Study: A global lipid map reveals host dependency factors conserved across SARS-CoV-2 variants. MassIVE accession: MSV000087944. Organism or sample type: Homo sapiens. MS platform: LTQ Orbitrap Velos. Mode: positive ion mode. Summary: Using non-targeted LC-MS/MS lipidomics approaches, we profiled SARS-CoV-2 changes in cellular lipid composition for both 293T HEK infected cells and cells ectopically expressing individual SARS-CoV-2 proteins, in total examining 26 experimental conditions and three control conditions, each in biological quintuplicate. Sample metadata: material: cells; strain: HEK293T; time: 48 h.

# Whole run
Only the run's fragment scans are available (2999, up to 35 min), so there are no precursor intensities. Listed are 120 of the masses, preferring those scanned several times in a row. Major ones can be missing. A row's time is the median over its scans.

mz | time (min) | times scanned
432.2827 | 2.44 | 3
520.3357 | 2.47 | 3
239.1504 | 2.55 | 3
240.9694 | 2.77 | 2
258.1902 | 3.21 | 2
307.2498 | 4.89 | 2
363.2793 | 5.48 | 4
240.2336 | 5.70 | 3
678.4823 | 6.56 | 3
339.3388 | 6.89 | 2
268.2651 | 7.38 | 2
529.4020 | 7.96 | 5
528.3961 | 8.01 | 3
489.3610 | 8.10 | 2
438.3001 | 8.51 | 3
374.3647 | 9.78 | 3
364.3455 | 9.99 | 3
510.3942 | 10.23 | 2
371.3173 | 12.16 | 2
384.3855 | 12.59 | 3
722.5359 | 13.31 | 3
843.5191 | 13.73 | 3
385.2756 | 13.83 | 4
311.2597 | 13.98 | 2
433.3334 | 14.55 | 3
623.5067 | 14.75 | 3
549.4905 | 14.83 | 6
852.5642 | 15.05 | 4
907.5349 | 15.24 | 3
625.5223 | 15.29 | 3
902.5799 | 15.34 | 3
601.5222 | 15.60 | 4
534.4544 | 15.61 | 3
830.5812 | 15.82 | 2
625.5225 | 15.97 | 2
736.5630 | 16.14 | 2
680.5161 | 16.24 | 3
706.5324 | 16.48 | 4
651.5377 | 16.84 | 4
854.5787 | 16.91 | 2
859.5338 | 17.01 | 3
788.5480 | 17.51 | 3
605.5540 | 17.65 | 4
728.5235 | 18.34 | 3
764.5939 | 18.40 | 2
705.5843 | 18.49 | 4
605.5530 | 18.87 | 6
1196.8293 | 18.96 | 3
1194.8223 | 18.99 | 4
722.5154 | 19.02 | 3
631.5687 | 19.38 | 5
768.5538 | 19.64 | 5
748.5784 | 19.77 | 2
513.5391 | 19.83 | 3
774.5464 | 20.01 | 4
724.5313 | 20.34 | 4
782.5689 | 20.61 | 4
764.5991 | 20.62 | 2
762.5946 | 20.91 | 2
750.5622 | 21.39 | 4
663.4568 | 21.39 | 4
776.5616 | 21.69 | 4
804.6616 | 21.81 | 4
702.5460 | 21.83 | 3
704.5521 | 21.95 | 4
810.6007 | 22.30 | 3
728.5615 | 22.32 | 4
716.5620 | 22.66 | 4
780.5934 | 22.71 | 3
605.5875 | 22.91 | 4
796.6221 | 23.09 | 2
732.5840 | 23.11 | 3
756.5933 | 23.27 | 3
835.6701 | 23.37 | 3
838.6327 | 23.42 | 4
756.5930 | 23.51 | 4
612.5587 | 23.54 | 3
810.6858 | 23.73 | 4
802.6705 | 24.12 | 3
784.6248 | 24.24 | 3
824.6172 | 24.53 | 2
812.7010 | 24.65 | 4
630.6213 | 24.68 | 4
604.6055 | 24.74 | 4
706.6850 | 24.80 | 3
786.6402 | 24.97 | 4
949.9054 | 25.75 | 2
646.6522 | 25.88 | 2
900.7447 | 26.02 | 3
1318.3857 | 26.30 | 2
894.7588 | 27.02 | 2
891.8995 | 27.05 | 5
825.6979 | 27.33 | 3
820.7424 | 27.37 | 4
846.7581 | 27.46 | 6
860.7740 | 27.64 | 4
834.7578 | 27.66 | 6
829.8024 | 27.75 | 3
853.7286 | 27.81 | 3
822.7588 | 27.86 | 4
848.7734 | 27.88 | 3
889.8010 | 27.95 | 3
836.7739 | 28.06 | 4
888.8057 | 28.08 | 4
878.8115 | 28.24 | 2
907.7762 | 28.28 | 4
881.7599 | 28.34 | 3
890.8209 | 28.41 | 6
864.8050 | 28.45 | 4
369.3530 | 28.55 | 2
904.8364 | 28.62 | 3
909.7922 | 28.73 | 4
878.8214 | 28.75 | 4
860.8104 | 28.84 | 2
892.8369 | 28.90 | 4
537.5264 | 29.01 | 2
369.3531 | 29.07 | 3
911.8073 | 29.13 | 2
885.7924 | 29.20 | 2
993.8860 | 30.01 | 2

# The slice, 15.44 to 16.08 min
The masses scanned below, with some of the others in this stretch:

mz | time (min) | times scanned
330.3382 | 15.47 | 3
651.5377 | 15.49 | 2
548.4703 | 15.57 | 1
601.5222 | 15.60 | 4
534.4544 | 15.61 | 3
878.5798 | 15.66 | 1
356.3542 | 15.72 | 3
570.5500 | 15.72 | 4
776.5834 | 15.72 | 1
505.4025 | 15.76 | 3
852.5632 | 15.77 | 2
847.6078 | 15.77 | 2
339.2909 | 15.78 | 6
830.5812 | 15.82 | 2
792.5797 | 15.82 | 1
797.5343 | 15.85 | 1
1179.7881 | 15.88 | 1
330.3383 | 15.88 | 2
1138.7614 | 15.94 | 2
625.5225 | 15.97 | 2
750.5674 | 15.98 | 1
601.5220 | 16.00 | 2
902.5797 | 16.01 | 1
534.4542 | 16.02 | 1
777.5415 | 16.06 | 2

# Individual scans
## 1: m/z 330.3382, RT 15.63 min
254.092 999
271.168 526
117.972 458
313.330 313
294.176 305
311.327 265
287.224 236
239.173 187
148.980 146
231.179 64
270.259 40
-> Ion formula probably C20H44NO2+. Much of the strong signal is not assigned to this ion.

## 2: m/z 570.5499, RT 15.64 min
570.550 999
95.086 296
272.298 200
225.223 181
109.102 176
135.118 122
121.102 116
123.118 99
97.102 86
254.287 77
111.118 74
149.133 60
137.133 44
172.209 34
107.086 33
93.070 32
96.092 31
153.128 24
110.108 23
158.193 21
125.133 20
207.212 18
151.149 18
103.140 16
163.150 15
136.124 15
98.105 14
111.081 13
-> By mass alone: 153.128 C10H17O+, 151.149 C11H19+, 149.133 C11H17+, 137.133 C10H17+, 135.118 C10H15+, 125.133 C9H17+, 123.118 C9H15+, 121.102 C9H13+, 111.118 C8H15+, 109.102 C8H13+, 107.086 C8H11+, 97.102 C7H13+, 95.086 C7H11+, 93.070 C7H9+.

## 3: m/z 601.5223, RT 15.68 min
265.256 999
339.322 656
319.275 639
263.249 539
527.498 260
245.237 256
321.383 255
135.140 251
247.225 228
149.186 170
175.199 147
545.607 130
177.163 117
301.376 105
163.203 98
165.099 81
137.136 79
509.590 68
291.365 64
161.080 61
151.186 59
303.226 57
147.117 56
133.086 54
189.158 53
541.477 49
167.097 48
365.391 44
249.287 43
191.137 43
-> Ion formula probably C39H69O4+. This scan alone may not settle the call. Much of the strong signal is not assigned to this ion.

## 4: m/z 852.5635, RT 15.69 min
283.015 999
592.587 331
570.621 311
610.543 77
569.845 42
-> Ion formula probably C43H83NO13P+. This scan alone may not settle the call.

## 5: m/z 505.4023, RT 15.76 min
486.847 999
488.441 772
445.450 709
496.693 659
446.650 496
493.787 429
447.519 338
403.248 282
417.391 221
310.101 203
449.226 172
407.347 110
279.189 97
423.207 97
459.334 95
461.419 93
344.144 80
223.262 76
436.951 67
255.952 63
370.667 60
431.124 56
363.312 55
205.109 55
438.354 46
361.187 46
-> Ion formula probably C30H53N2O4+. This scan alone may not settle the call. Much of the strong signal is not assigned to this ion.

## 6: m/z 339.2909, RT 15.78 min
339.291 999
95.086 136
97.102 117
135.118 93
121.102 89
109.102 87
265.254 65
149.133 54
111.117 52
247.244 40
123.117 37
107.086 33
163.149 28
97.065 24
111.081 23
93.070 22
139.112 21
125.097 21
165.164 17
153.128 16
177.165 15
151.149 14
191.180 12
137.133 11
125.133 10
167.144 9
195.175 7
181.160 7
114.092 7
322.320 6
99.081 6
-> C21H39O3+; most likely C21H40O4 as [M+H-H2O]+. No structure assigned.
Peaks: 93.070: C7H9+ | 95.086: C7H11+ | 97.065: C6H9O+ | 97.102: C7H13+ | 99.081: C6H11O+ | 107.086: C8H11+ | 109.102: C8H13+ | 111.081: C7H11O+ | 111.117: C8H15+ | 121.102: C9H13+ | 123.117: C9H15+ | 125.097: C8H13O+ | 125.133: C9H17+ | 135.118: C10H15+ | 137.133: C10H17+ | 139.112: C9H15O+ | 149.133: C11H17+ | 151.149: C11H19+ | 153.128: C10H17O+ | 163.149: C12H19+ | 165.164: C12H21+ | 167.144: C11H19O+ | 177.165: C13H21+ | 181.160: C12H21O+ | 191.180: C14H23+ | 195.175: C13H23O+ | 247.244: C18H31+ (C3H8O3 lost) | 265.254: C18H33O+ (C3H6O2 lost) | 339.291: C21H39O3+ (precursor)

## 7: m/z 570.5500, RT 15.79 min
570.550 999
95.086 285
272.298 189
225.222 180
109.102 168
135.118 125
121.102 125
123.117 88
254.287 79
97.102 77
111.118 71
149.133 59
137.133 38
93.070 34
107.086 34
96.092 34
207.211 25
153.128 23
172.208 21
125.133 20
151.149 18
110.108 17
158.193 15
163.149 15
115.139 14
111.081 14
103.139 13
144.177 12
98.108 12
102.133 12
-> By mass alone: 163.149 C12H19+, 153.128 C10H17O+, 151.149 C11H19+, 149.133 C11H17+, 137.133 C10H17+, 135.118 C10H15+, 125.133 C9H17+, 123.117 C9H15+, 121.102 C9H13+, 111.118 C8H15+, 109.102 C8H13+, 107.086 C8H11+, 97.102 C7H13+, 95.086 C7H11+, 93.070 C7H9+.

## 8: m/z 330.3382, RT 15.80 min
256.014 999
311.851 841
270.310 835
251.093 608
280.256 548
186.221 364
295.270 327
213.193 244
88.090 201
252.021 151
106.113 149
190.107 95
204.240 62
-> Ion formula probably C20H44NO2+. Much of the strong signal is not assigned to this ion.

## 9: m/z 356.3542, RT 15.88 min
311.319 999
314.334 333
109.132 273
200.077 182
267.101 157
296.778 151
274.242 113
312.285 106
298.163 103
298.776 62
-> Composition C22H46NO2+; not identified further. Much of the strong signal is not assigned to this ion.

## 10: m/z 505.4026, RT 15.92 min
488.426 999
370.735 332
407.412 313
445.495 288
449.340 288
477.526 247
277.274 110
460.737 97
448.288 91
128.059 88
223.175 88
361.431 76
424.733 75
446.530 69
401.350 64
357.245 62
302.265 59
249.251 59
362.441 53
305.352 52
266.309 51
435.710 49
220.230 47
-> Ion formula probably C30H53N2O4+. This scan alone may not settle the call. Much of the strong signal is not assigned to this ion.

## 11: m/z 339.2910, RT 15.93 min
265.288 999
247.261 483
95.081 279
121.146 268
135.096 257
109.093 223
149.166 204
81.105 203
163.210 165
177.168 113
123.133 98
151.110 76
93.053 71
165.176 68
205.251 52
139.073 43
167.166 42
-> Ion formula probably C21H39O3+. This scan alone may not settle the call. Much of the strong signal is not assigned to this ion.

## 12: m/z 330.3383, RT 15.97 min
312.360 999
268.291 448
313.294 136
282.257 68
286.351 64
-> Ion formula probably C20H44NO2+. Much of the strong signal is not assigned to this ion.

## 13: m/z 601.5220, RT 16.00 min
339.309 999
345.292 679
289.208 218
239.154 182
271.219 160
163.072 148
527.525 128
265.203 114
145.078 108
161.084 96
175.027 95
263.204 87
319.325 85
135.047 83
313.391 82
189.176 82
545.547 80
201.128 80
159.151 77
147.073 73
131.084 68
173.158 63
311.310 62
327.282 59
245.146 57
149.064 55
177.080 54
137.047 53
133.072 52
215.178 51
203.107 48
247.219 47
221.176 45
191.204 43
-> Ion formula probably C39H69O4+. This scan alone may not settle the call. Much of the strong signal is not assigned to this ion.

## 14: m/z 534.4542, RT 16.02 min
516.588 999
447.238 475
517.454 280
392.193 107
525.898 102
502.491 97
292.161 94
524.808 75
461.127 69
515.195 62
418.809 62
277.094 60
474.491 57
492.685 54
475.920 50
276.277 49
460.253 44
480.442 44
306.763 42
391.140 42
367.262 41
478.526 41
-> Ion formula probably C33H60NO4+. This scan alone may not settle the call. Much of the strong signal is not assigned to this ion.

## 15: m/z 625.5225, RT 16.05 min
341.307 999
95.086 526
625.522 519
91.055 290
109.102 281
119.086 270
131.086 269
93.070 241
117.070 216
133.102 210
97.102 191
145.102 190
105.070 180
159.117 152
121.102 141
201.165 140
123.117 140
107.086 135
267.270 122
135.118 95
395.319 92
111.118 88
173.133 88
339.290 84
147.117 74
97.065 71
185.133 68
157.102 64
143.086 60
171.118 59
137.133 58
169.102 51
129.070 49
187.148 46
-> Ion formula probably C41H69O4+.
Peaks: 91.055: C7H7+ | 93.070: C7H9+ | 95.086: C7H11+ | 97.065: C6H9O+ | 97.102: C7H13+ | 105.070: C8H9+ | 107.086: C8H11+ | 109.102: C8H13+ | 111.118: C8H15+ | 117.070: C9H9+ | 119.086: C9H11+ | 121.102: C9H13+ | 123.117: C9H15+ | 129.070: C10H9+ | 131.086: C10H11+ | 133.102: C10H13+ | 135.118: C10H15+ | 137.133: C10H17+ | 143.086: C11H11+ | 145.102: C11H13+ | 147.117: C11H15+ | 157.102: C12H13+ | 159.117: C12H15+ | 169.102: C13H13+ | 171.118: C13H15+ | 173.133: C13H17+ | 185.133: C14H17+ | 187.148: C14H19+ | 201.165: C15H21+ | 267.270: C18H35O+ | 339.290: C21H39O3+ | 341.307: C21H41O3+ | 395.319: C24H43O4+ | 625.522: C41H69O4+ (precursor)

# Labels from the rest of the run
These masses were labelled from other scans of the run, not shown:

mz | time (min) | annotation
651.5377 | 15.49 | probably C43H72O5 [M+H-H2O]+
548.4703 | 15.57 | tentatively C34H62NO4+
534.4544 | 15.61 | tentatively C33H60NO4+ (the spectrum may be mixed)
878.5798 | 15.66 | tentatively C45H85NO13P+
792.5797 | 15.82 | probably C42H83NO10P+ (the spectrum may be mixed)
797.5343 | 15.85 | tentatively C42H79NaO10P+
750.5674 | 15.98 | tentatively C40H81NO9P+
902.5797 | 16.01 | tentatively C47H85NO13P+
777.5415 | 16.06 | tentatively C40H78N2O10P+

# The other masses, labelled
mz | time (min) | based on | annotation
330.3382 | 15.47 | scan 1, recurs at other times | tentatively C20H44NO2+ (the spectrum may be mixed) (perhaps background, or a peak's tail)
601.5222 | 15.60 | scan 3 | tentatively C39H69O4+ (the spectrum may be mixed)
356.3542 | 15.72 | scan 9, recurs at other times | probably C22H46NO2+ (the spectrum may be mixed) (perhaps background, or a peak's tail)
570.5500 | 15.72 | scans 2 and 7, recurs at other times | unassigned (perhaps background, or a peak's tail)
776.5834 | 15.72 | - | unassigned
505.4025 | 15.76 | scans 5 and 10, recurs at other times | tentatively C30H53N2O4+ (the spectrum may be mixed) (perhaps background, or a peak's tail)
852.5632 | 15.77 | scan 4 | tentatively C43H83NO13P+
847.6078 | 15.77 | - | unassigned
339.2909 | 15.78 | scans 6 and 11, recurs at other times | probably C21H40O4 [M+H-H2O]+ (perhaps background, or a peak's tail)
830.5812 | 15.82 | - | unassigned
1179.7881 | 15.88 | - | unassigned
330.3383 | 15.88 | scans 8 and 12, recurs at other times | tentatively C20H44NO2+ (the spectrum may be mixed) (perhaps background, or a peak's tail)
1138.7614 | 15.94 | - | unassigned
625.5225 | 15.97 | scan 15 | tentatively C41H69O4+
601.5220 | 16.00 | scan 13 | tentatively C39H69O4+ (the spectrum may be mixed)
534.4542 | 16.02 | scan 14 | tentatively C33H60NO4+ (the spectrum may be mixed)